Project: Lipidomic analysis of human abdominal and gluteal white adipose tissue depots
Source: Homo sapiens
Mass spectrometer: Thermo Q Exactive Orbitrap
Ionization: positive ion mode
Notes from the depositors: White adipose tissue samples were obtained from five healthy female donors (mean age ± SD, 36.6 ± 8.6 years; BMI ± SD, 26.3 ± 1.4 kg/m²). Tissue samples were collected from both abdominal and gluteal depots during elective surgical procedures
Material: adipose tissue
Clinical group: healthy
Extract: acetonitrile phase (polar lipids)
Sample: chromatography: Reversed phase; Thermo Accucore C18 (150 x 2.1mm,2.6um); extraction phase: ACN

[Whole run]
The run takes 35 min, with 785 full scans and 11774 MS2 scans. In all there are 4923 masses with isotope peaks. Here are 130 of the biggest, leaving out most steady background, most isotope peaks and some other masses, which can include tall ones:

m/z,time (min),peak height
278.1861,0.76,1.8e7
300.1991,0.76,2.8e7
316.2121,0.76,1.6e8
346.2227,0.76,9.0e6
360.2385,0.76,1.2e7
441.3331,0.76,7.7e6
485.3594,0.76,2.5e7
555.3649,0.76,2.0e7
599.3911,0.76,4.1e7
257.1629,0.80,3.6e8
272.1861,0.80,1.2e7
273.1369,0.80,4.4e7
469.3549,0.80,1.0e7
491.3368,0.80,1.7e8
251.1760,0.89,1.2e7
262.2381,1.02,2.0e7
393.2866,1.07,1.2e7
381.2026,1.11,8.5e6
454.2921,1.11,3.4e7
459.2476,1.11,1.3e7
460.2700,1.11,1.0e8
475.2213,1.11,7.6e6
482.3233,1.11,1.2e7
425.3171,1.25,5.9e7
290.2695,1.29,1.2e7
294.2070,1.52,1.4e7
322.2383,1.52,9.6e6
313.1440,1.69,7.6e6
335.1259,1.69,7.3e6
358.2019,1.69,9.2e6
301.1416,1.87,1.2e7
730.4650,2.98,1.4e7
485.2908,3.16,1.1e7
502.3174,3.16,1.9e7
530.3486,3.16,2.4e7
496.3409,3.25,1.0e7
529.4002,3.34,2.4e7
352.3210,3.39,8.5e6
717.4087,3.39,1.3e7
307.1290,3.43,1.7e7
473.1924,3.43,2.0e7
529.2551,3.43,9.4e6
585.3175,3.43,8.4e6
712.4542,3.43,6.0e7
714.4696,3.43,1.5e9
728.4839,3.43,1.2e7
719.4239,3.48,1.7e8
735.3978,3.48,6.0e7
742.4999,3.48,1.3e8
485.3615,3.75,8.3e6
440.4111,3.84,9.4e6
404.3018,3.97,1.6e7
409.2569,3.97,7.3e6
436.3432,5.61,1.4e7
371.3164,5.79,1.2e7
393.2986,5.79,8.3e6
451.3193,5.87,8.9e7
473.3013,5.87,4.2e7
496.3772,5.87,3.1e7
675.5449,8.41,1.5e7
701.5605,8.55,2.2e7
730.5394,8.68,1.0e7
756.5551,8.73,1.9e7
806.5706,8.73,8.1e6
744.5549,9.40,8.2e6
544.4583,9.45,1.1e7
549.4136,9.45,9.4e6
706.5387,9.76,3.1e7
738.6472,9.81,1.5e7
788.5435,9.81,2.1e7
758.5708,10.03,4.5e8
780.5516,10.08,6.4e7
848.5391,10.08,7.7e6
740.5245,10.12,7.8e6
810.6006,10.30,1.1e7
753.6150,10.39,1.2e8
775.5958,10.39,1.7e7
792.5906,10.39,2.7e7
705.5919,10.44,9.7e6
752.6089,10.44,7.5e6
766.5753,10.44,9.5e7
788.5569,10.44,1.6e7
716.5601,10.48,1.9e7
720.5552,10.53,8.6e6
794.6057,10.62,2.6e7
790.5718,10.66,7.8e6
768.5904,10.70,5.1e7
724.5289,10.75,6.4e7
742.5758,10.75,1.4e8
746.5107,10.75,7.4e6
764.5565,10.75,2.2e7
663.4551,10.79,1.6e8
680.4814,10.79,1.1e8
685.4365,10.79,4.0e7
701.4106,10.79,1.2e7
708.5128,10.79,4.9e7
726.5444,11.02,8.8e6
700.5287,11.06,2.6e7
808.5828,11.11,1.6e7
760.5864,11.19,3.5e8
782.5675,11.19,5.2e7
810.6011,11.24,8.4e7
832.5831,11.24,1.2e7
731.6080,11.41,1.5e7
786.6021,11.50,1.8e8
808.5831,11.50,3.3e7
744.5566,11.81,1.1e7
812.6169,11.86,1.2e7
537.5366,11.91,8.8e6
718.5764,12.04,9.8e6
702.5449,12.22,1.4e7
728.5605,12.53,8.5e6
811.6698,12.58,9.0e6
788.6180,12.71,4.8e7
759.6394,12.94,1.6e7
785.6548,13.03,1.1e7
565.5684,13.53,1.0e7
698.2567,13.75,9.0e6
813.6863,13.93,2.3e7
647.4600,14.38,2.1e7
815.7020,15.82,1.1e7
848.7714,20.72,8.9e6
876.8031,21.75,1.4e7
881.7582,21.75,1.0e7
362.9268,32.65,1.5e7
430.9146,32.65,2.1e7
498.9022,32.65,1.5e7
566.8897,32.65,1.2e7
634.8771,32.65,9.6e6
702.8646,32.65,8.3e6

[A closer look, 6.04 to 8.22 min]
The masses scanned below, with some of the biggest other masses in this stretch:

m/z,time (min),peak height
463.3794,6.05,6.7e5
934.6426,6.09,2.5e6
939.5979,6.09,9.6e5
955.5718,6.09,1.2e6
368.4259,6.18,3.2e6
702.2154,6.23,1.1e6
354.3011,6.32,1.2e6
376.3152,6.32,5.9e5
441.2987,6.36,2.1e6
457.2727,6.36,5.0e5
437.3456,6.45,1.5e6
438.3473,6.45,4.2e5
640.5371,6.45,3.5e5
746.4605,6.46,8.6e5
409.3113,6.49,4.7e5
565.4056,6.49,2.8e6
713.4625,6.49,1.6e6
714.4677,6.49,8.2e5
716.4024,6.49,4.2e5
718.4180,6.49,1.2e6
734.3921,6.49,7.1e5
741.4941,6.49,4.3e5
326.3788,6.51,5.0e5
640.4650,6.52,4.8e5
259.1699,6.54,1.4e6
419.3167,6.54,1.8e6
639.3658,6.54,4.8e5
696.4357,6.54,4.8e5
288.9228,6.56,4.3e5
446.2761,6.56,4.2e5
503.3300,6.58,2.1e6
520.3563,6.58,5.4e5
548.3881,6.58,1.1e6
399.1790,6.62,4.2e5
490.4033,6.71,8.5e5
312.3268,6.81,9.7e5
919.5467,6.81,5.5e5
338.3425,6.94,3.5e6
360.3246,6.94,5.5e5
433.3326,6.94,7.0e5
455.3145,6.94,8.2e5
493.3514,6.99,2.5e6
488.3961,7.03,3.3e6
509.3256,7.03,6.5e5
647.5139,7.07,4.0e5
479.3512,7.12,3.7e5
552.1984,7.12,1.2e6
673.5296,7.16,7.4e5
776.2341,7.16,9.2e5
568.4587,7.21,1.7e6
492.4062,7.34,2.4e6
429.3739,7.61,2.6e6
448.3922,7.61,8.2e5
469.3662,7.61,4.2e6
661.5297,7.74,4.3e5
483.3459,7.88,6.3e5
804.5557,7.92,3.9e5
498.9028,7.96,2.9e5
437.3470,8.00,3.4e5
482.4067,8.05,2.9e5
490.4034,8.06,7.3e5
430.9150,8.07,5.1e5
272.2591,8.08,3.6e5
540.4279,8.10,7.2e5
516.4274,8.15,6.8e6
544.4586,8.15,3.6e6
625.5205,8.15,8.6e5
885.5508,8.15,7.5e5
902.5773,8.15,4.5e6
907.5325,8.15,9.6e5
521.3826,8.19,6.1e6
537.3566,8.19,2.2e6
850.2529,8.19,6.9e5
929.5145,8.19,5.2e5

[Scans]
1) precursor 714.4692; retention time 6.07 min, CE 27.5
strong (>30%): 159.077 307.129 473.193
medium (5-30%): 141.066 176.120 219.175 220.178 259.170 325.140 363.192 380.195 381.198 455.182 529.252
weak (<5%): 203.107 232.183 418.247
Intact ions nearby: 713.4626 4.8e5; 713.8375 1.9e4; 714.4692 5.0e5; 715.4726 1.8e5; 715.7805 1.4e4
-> Likely Antioxidant 697, CC(C)(C)c1cc(CCC(=O)OCCNC(=O)C(=O)NCCOC(=O)CCc2cc(C(C)(C)C)c(O)c(C(C)(C)C)c2)cc(C(C)(C)C)c1O (C40H60N2O8, [M+NH4]+). Likely class: Carboxylic acids and derivatives.
Peak formulas, by exact mass: 141.066 C6H9N2O2+ | 159.077 C6H11N2O3+ | 203.107 C13H15O2+ | 219.175 C15H23O+ | 259.170 C17H23O2+ | 307.129 C15H19N2O5+ | 325.140 C15H21N2O6+ | 363.192 C19H27N2O5+ | 381.198 C26H25N2O+ | 473.193 C24H29N2O8+
Ranked candidates for C40H60N2O8 [M+NH4]+: Antioxidant 697, CC(C)(C)c1cc(CCC(=O)OCCNC(=O)C(=O)NCCOC(=O)CCc2cc(C(C)(C)C)c(O)c(C(C)(C)C)c2)cc(C(C)(C)C)c1O: 0.82 | not listed: 0.18

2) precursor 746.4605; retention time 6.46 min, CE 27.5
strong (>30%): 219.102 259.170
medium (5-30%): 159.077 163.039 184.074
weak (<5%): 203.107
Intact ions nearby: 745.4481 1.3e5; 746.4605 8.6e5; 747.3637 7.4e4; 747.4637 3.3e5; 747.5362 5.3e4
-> Small ions: 159.077 C6H11N2O3+. Tentative formulas, best first: C40H64N3O10+, score 0.15.

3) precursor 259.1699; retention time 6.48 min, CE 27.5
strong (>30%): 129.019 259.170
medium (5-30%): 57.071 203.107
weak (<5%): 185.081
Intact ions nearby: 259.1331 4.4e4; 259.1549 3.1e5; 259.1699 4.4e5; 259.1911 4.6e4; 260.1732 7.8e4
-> Mass differences fit C4H8 to 203.107.

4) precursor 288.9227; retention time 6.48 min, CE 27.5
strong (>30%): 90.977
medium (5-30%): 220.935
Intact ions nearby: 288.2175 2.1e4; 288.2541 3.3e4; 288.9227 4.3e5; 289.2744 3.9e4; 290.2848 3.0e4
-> Likely inorganic or metal-containing ion. This scan alone may not settle the call.

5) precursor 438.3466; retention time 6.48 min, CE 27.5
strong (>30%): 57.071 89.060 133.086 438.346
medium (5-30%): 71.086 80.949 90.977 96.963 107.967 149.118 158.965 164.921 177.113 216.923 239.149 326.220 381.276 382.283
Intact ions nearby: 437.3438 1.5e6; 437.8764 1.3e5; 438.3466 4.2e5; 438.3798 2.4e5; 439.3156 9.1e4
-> Small ions: 149.118 C7H17O3+, 133.086 C6H13O3+, 89.060 C4H9O2+. Possible markers: 133.086 (polyethylene glycol unit), 89.060 (polyethylene glycol unit). The spectrum may be mixed.

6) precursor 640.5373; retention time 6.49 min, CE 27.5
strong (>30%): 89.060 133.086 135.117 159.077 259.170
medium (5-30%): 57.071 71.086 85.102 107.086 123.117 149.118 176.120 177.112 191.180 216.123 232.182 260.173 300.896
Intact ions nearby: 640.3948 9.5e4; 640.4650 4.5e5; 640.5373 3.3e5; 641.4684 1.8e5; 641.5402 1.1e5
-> Tentative composition C34H74NO9+. This scan alone may not settle the call. The spectrum may be mixed.
Peak formulas, by exact mass: 57.071 C4H9+ | 71.086 C5H11+ | 85.102 C6H13+ | 107.086 C8H11+ | 123.117 C9H15+ | 135.117 C10H15+ | 149.118 C7H17O3+ | 176.120 C12H16O+• | 191.180 C14H23+ | 216.123 C10H18NO4+ | 232.182 C16H24O+• | 259.170 C17H23O2+

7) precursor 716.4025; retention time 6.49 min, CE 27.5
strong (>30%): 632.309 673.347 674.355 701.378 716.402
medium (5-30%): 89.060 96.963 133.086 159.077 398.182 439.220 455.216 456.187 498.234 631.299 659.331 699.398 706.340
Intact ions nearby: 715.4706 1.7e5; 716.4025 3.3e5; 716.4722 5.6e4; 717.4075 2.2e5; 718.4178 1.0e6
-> Mass differences fit C3H6 to 674.355. Small ions: 159.077 C6H11N2O3+, 133.086 C6H13O3+, 89.060 C4H9O2+.

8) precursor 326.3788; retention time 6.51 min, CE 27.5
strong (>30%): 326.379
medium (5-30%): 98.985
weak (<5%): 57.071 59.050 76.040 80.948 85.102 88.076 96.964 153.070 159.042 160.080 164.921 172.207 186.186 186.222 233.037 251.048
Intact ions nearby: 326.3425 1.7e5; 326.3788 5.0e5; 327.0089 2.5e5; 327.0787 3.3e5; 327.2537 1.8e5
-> Tentative composition C22H48N+.

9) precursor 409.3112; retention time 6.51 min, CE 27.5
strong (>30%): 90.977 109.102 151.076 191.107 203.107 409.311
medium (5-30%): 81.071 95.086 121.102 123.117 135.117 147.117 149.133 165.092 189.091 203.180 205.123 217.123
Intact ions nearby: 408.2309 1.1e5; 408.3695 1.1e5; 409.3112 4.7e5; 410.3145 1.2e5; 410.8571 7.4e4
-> The ion is C28H41O2+. Likely class: Prenol lipids.
Peak formulas, by exact mass: 81.071 C6H9+ | 95.086 C7H11+ | 109.102 C8H13+ | 121.102 C9H13+ | 123.117 C9H15+ | 135.117 C10H15+ | 147.117 C11H15+ | 149.133 C11H17+ | 151.076 C9H11O2+ | 165.092 C10H13O2+ | 189.091 C12H13O2+ | 191.107 C12H15O2+ | 203.107 C13H15O2+ | 203.180 C15H23+ | 205.123 C13H17O2+ | 217.123 C14H17O2+ | 409.311 precursor
Ranked candidates for C28H42O3 [M+H-H2O]+: 13'-Hydroxy-gamma-tocotrienol, CC(=CCCC(C)=CCCC(C)=CCCC1(C)CCc2cc(O)c(C)c(C)c2O1)CO: 0.12 | not listed: 0.88

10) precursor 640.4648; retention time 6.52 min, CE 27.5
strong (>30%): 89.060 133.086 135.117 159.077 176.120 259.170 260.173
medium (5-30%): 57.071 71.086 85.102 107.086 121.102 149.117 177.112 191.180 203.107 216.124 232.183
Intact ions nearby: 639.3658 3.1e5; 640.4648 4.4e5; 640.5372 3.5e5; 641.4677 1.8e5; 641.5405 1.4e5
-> Tentative composition C32H66NO11+. This spectrum alone may not be enough to confirm it. The spectrum may be mixed.
Peak formulas, by exact mass: 57.071 C4H9+ | 71.086 C5H11+ | 85.102 C6H13+ | 89.060 C4H9O2+ | 107.086 C8H11+ | 121.102 C9H13+ | 133.086 C6H13O3+ | 135.117 C10H15+ | 149.117 C7H17O3+ | 176.120 C12H16O+• | 177.112 C8H17O4+ | 191.180 C14H23+ | 203.107 C13H15O2+ | 216.124 C10H18NO4+ | 232.183 C16H24O+• | 259.170 C17H23O2+

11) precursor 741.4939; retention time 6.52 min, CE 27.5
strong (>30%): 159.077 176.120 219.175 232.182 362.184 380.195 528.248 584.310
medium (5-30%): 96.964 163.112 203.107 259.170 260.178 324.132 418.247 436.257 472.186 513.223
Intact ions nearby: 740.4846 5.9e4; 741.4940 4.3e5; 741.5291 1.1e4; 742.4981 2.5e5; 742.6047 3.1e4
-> Small ions: 163.112 C11H15O+, 159.077 C6H11N2O3+.

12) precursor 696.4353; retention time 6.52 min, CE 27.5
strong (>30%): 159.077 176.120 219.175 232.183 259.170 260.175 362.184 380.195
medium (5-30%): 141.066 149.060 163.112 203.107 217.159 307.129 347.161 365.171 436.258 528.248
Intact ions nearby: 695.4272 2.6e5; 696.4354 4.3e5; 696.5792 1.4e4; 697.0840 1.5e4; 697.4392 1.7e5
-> Small ions: 163.112 C11H15O+, 159.077 C6H11N2O3+, 141.066 C6H9N2O2+.

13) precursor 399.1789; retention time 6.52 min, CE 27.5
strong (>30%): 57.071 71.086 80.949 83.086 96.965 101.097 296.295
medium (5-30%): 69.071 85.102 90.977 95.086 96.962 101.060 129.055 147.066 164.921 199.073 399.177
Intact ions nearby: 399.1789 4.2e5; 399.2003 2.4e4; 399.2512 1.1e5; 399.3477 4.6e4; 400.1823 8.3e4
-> The ion is C18H32KO7+. Likely class: Carboxylic acids and derivatives. Another ion of the same compound would help confirm this.
Peak formulas, by exact mass: 57.071 C4H9+ | 69.071 C5H9+ | 71.086 C5H11+ | 83.086 C6H11+ | 85.102 C6H13+ | 95.086 C7H11+ | 101.060 C5H9O2+ | 101.097 C6H13O+ | 129.055 C6H9O3+ | 147.066 C6H11O4+ | 199.073 C8H16KO3+ | 399.177 precursor

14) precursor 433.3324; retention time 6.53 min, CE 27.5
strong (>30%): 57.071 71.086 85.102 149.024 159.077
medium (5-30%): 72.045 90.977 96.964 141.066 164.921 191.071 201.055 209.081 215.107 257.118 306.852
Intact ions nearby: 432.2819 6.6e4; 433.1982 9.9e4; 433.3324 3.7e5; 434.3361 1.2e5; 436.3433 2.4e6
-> [M+H]+ of C27H44O4; a weak lead is 2-O-(6-methylheptyl) 1-O-undecyl benzene-1,2-dicarboxylate, CCCCCCCCCCCOC(=O)c1ccccc1C(=O)OCCCCCC(C)C or something close to it. Likely class: Benzene and substituted derivatives.
Peak formulas, by exact mass: 57.071 C4H9+ | 71.086 C5H11+ | 85.102 C6H13+ | 149.024 C8H5O3+ | 191.071 C11H11O3+ | 209.081 C11H13O4+ | 215.107 C14H15O2+

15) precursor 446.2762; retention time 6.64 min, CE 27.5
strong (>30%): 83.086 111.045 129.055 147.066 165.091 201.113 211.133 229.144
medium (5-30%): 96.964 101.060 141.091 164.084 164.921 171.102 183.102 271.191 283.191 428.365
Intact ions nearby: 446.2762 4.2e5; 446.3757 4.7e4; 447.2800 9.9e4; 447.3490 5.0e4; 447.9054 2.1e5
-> Likely formula C22H36O8 ([M+NH4]+, ion C22H40NO8+).
Peak formulas, by exact mass: 83.086 C6H11+ | 101.060 C5H9O2+ | 111.045 C6H7O2+ | 129.055 C6H9O3+ | 141.091 C8H13O2+ | 147.066 C6H11O4+ | 164.084 C10H12O2+• | 165.091 C10H13O2+ | 171.102 C9H15O3+ | 183.102 C10H15O3+ | 201.113 C10H17O4+ | 211.133 C12H19O3+ | 229.144 C12H21O4+ | 271.191 C15H27O4+ | 283.191 C16H27O4+
Ranked candidates for C22H36O8 [M+NH4]+: O=C1CCCCC(=O)OCCCCOC(=O)CCCCC(=O)OCCCCCCO1 (in silico): 0.09 | CC1(C)COC(=O)CCCCC(=O)OCC(C)(C)COC(=O)CCCCC(=O)OC1: 0.04 | O=C1CCCCCCC(=O)OCCCCOC(=O)CCCCC(=O)OCCCCO1 (in silico): 0.03 | not listed: 0.84

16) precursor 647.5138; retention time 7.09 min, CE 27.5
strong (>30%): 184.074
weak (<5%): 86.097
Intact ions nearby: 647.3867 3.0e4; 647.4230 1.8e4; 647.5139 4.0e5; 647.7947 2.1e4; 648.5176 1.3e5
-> sphingomyelin; SM 30:1;O2; C35H71N2O6P; [M+H]+. Only the total of carbons and double bonds is known.
Peak formulas, by exact mass: 86.097 C5H12N+ | 184.074 C5H15NO4P+

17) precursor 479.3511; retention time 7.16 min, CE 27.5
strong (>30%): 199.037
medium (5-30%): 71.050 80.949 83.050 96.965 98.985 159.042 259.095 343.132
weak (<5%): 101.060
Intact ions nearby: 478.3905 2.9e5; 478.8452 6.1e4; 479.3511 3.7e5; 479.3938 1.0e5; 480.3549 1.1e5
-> Tentative formulas, best first: C25H52O6P+, score 0.44.

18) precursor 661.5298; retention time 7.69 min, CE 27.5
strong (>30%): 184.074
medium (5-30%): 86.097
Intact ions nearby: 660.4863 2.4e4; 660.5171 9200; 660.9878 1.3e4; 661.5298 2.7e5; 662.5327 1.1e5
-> [M+H]+ of SM 31:1;O2, C36H73N2O6P (rule-based lipid annotation).
Peak formulas, by exact mass: 86.097 C5H12N+ | 184.074 C5H15NO4P+

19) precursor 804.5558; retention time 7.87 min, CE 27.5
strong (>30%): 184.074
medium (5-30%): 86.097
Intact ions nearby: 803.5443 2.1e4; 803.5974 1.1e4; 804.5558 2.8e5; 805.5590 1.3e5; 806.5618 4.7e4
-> Likely formula C46H78NO8P ([M+H]+, ion C46H79NO8P+). Likely class: Glycerophospholipids.
Peak formulas, by exact mass: 86.097 C5H12N+ | 184.074 C5H15NO4P+

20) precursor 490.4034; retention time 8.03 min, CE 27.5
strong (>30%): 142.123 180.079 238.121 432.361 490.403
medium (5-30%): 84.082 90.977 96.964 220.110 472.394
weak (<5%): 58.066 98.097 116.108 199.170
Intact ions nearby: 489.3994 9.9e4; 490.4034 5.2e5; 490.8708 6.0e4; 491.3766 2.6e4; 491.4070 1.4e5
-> C27H57NO4P+ fits the precursor's mass; [M+H]+ of C27H56NO4P. Structure not assigned.
Peak formulas, by exact mass: 58.066 C3H8N+ | 84.082 C5H10N+ | 98.097 C6H12N+ | 116.108 C6H14NO+ | 142.123 C8H16NO+ | 180.079 C6H15NO3P+ | 220.110 C9H19NO3P+ | 238.121 C9H21NO4P+ | 432.361 C24H51NO3P+ (C3H6O lost) | 472.394 C27H55NO3P+ (H2O lost) | 490.403 precursor

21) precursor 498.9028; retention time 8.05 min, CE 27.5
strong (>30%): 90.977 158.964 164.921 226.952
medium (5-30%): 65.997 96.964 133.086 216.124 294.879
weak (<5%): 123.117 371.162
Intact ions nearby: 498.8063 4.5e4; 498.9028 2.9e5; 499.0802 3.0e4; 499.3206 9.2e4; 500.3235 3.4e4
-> Likely salt cluster ion.

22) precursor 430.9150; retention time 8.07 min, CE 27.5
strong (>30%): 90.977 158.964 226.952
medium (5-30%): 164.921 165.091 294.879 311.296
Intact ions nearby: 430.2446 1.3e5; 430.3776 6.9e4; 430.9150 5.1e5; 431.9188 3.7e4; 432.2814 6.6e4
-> Likely salt cluster ion.

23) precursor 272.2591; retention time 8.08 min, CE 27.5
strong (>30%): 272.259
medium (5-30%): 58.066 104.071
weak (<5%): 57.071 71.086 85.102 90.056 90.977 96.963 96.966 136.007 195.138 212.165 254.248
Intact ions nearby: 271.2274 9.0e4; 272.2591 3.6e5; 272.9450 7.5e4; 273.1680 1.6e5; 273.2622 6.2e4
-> [M+H]+ of C16H33NO2; probably 2-(Dodecyldimethylammonio)acetate, CCCCCCCCCCCC[N+](C)(C)CC(=O)[O-] or a near isomer.
Peak formulas, by exact mass: 57.071 C4H9+ | 58.066 C3H8N+ | 71.086 C5H11+ | 85.102 C6H13+ | 90.056 C3H8NO2+ | 104.071 C4H10NO2+ | 254.248 C16H32NO+ (H2O lost) | 272.259 precursor

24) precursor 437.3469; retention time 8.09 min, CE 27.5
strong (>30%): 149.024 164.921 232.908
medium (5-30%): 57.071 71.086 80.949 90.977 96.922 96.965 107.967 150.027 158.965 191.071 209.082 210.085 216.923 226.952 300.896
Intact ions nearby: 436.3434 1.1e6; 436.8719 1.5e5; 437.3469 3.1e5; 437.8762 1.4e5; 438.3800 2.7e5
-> The ion is C26H46NO4+. The selected precursor is its M+1 isotope peak.

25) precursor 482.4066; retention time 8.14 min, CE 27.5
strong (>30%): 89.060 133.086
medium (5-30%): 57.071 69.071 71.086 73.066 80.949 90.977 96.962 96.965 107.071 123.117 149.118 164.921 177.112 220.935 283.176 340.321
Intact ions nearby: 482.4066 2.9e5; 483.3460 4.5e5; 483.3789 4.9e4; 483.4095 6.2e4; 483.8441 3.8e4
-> Likely formula C25H52O7 ([M+NH4]+, ion C25H56NO7+). Likely class: Organooxygen compounds.
Peak formulas, by exact mass: 57.071 C4H9+ | 69.071 C5H9+ | 71.086 C5H11+ | 73.066 C4H9O+ | 107.071 C4H11O3+ | 123.117 C9H15+ | 149.118 C7H17O3+ | 283.176 C12H27O7+
Ranked candidates for C25H52O7 [M+NH4]+: CCCCCCCCCCCCCOCCOCCOCCOCCOCCOCCO: 0.15 | CCCCCCCCCCCC(C)OCCOCCOCCOCCOCCOCCO (in silico): 0.08 | not listed: 0.77

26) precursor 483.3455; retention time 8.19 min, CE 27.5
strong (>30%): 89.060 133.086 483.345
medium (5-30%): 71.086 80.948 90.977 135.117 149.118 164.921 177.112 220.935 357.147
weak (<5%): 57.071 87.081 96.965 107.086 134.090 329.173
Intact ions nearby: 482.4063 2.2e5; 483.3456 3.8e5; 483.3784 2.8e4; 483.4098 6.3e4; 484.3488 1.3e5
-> Likely formula C29H48O4 ([M+Na]+, ion C29H48NaO4+). Likely class: Benzene and substituted derivatives. This scan alone may not settle the call.
Peak formulas, by exact mass: 57.071 C4H9+ | 71.086 C5H11+ | 87.081 C5H11O+ | 107.086 C8H11+ | 135.117 C10H15+ | 149.118 C7H17O3+ | 329.173 C18H26NaO4+ | 483.345 precursor
Ranked candidates for C29H48O4 [M+Na]+: 1-O-decyl 2-O-undecyl benzene-1,2-dicarboxylate, CCCCCCCCCCCOC(=O)c1ccccc1C(=O)OCCCCCCCCCC: 0.14 | CC(C)CCCCCCCCOC(=O)c1ccccc1C(=O)OCCCCCCCC(C)C: 0.05 | not listed: 0.81

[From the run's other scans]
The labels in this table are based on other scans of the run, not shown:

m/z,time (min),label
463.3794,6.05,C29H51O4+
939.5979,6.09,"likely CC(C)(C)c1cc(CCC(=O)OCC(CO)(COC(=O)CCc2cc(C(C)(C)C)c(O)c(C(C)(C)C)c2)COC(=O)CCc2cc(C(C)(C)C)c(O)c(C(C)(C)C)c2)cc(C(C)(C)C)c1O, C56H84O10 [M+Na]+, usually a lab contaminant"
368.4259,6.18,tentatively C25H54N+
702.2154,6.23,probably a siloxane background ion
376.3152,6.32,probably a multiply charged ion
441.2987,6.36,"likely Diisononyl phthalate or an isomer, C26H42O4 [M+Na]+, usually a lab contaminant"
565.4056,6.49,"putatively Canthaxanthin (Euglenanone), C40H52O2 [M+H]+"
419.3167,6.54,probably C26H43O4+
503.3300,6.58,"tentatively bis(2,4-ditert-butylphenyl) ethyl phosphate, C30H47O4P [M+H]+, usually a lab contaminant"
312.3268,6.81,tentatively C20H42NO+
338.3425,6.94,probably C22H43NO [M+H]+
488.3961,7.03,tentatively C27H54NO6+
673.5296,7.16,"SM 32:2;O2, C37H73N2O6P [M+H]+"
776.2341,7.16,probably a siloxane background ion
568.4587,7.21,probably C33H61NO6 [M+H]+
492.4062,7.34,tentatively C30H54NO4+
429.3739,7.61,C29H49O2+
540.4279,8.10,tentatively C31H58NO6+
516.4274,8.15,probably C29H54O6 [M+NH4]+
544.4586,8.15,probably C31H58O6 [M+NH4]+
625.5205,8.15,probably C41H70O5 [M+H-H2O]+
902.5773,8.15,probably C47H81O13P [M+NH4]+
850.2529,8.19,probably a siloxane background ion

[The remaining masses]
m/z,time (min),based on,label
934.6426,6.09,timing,"probably [M+NH4]+ of the molecule that gives 939.5979 (C56H84O10), usually a lab contaminant"
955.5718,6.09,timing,"probably [M+K]+ of the molecule that gives 939.5979 (C56H84O10), usually a lab contaminant"
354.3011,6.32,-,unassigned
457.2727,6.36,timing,"probably [M+K]+ of the molecule that gives 441.2987 (likely Diisononyl phthalate or an isomer), usually a lab contaminant"
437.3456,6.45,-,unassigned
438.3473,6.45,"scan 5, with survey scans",probably an isotope peak of 437.3456
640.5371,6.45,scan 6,"tentatively C34H74NO9+ (the spectrum may be mixed), in a PEG-type series, so probably a contaminant"
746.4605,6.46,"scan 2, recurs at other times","unassigned (perhaps background, or a peak's tail)"
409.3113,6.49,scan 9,C28H41O2+
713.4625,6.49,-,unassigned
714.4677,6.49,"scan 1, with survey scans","probably an isotope peak of 713.4625, and not the ion that its scan alone suggests"
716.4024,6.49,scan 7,unassigned
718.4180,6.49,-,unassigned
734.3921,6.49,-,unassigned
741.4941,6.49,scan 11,unassigned
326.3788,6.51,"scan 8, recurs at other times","tentatively C22H48N+ (perhaps background, or a peak's tail)"
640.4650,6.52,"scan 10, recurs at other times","tentatively C32H66NO11+ (the spectrum may be mixed) (perhaps background, or a peak's tail)"
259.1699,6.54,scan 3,unassigned
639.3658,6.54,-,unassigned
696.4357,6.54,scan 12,unassigned
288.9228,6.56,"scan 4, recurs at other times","probably an inorganic or metal-containing ion (perhaps background, or a peak's tail)"
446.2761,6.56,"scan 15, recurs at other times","probably C22H36O8 [M+NH4]+ (perhaps background, or a peak's tail)"
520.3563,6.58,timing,"probably [M+NH4]+ of the molecule that gives 503.3300 (tentatively bis(2,4-ditert-butylphenyl) ethyl phosphate), usually a lab contaminant"
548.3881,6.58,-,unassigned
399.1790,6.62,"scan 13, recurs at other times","probably C18H32KO7+ (perhaps background, or a peak's tail)"
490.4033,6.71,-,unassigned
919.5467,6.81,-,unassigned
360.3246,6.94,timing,probably [M+Na]+ of the molecule that gives 338.3425 (C22H43NO)
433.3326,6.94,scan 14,"tentatively 2-O-(6-methylheptyl) 1-O-undecyl benzene-1,2-dicarboxylate or an isomer, C27H44O4 [M+H]+, usually a lab contaminant"
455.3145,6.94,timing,"probably [M+Na]+ of the molecule that gives 433.3326 (C27H44O4), usually a lab contaminant"
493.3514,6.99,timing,probably [M+Na]+ of the molecule that gives 488.3961 (tentatively C27H50O6)
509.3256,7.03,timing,probably [M+K]+ of the molecule that gives 488.3961 (tentatively C27H50O6)
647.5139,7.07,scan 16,"SM 30:1;O2, C35H71N2O6P [M+H]+"
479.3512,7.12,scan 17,unassigned
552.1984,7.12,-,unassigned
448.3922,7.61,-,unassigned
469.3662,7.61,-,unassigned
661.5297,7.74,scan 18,"SM 31:1;O2, C36H73N2O6P [M+H]+"
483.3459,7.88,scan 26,probably C29H48O4 [M+Na]+
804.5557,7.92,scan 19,probably C46H78NO8P [M+H]+
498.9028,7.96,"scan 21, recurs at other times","probably a salt cluster ion (perhaps background, or a peak's tail)"
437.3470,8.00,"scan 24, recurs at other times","perhaps an isotope peak of C26H46NO4+ (perhaps background, or a peak's tail)"
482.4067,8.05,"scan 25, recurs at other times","probably C25H52O7 [M+NH4]+ (perhaps background, or a peak's tail)"
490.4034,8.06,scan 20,probably C27H56NO4P [M+H]+
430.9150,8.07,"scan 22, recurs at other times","probably a salt cluster ion (perhaps background, or a peak's tail)"
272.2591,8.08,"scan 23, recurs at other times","likely 2-(Dodecyldimethylammonio)acetate or an isomer, C16H33NO2 [M+H]+, usually a lab contaminant (perhaps background, or a peak's tail)"
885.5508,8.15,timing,probably [M+H]+ of the molecule that gives 902.5773 (C47H81O13P)
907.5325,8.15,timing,probably [M+Na]+ of the molecule that gives 902.5773 (C47H81O13P)
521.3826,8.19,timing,probably [M+Na]+ of the molecule that gives 516.4274 (C29H54O6)
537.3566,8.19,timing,probably [M+K]+ of the molecule that gives 516.4274 (C29H54O6)
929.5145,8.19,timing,probably [M+2Na-H]+ of the molecule that gives 902.5773 (C47H81O13P)

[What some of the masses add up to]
- At 6.09 min, 3 masses probably come from one molecule, likely CC(C)(C)c1cc(CCC(=O)OCC(CO)(COC(=O)CCc2cc(C(C)(C)C)c(O)c(C(C)(C)C)c2)COC(=O)CCc2cc(C(C)(C)C)c(O)c(C(C)(C)C)c2)cc(C(C)(C)C)c1O (C56H84O10), usually a lab contaminant: 939.5979 [M+Na]+, 934.6426 [M+NH4]+ and 955.5718 [M+K]+.
- At 6.36 min, 2 masses probably come from one molecule, likely Diisononyl phthalate or an isomer (C26H42O4), usually a lab contaminant: 441.2987 [M+Na]+ and 457.2727 [M+K]+.
- At 6.58 min, 2 masses probably come from one molecule, tentatively bis(2,4-ditert-butylphenyl) ethyl phosphate (C30H47O4P), usually a lab contaminant: 503.3300 [M+H]+ and 520.3563 [M+NH4]+.
- At 6.94 min, 2 masses probably come from one molecule, tentatively 2-O-(6-methylheptyl) 1-O-undecyl benzene-1,2-dicarboxylate or an isomer (C27H44O4), usually a lab contaminant: 433.3326 [M+H]+ and 455.3145 [M+Na]+.
- At 6.94 min, 2 masses probably come from one molecule, C22H43NO: 338.3425 [M+H]+ and 360.3246 [M+Na]+.
- At 7.03 min, 3 masses probably come from one molecule, C27H50O6: 488.3961 [M+NH4]+, 493.3514 [M+Na]+ and 509.3256 [M+K]+.
- At 8.15 min, 3 masses probably come from one molecule, C29H54O6: 516.4274 [M+NH4]+, 521.3826 [M+Na]+ and 537.3566 [M+K]+.
- At 8.15 min, 4 masses probably come from one molecule, C47H81O13P: 902.5773 [M+NH4]+, 885.5508 [M+H]+, 907.5325 [M+Na]+ and 929.5145 [M+2Na-H]+.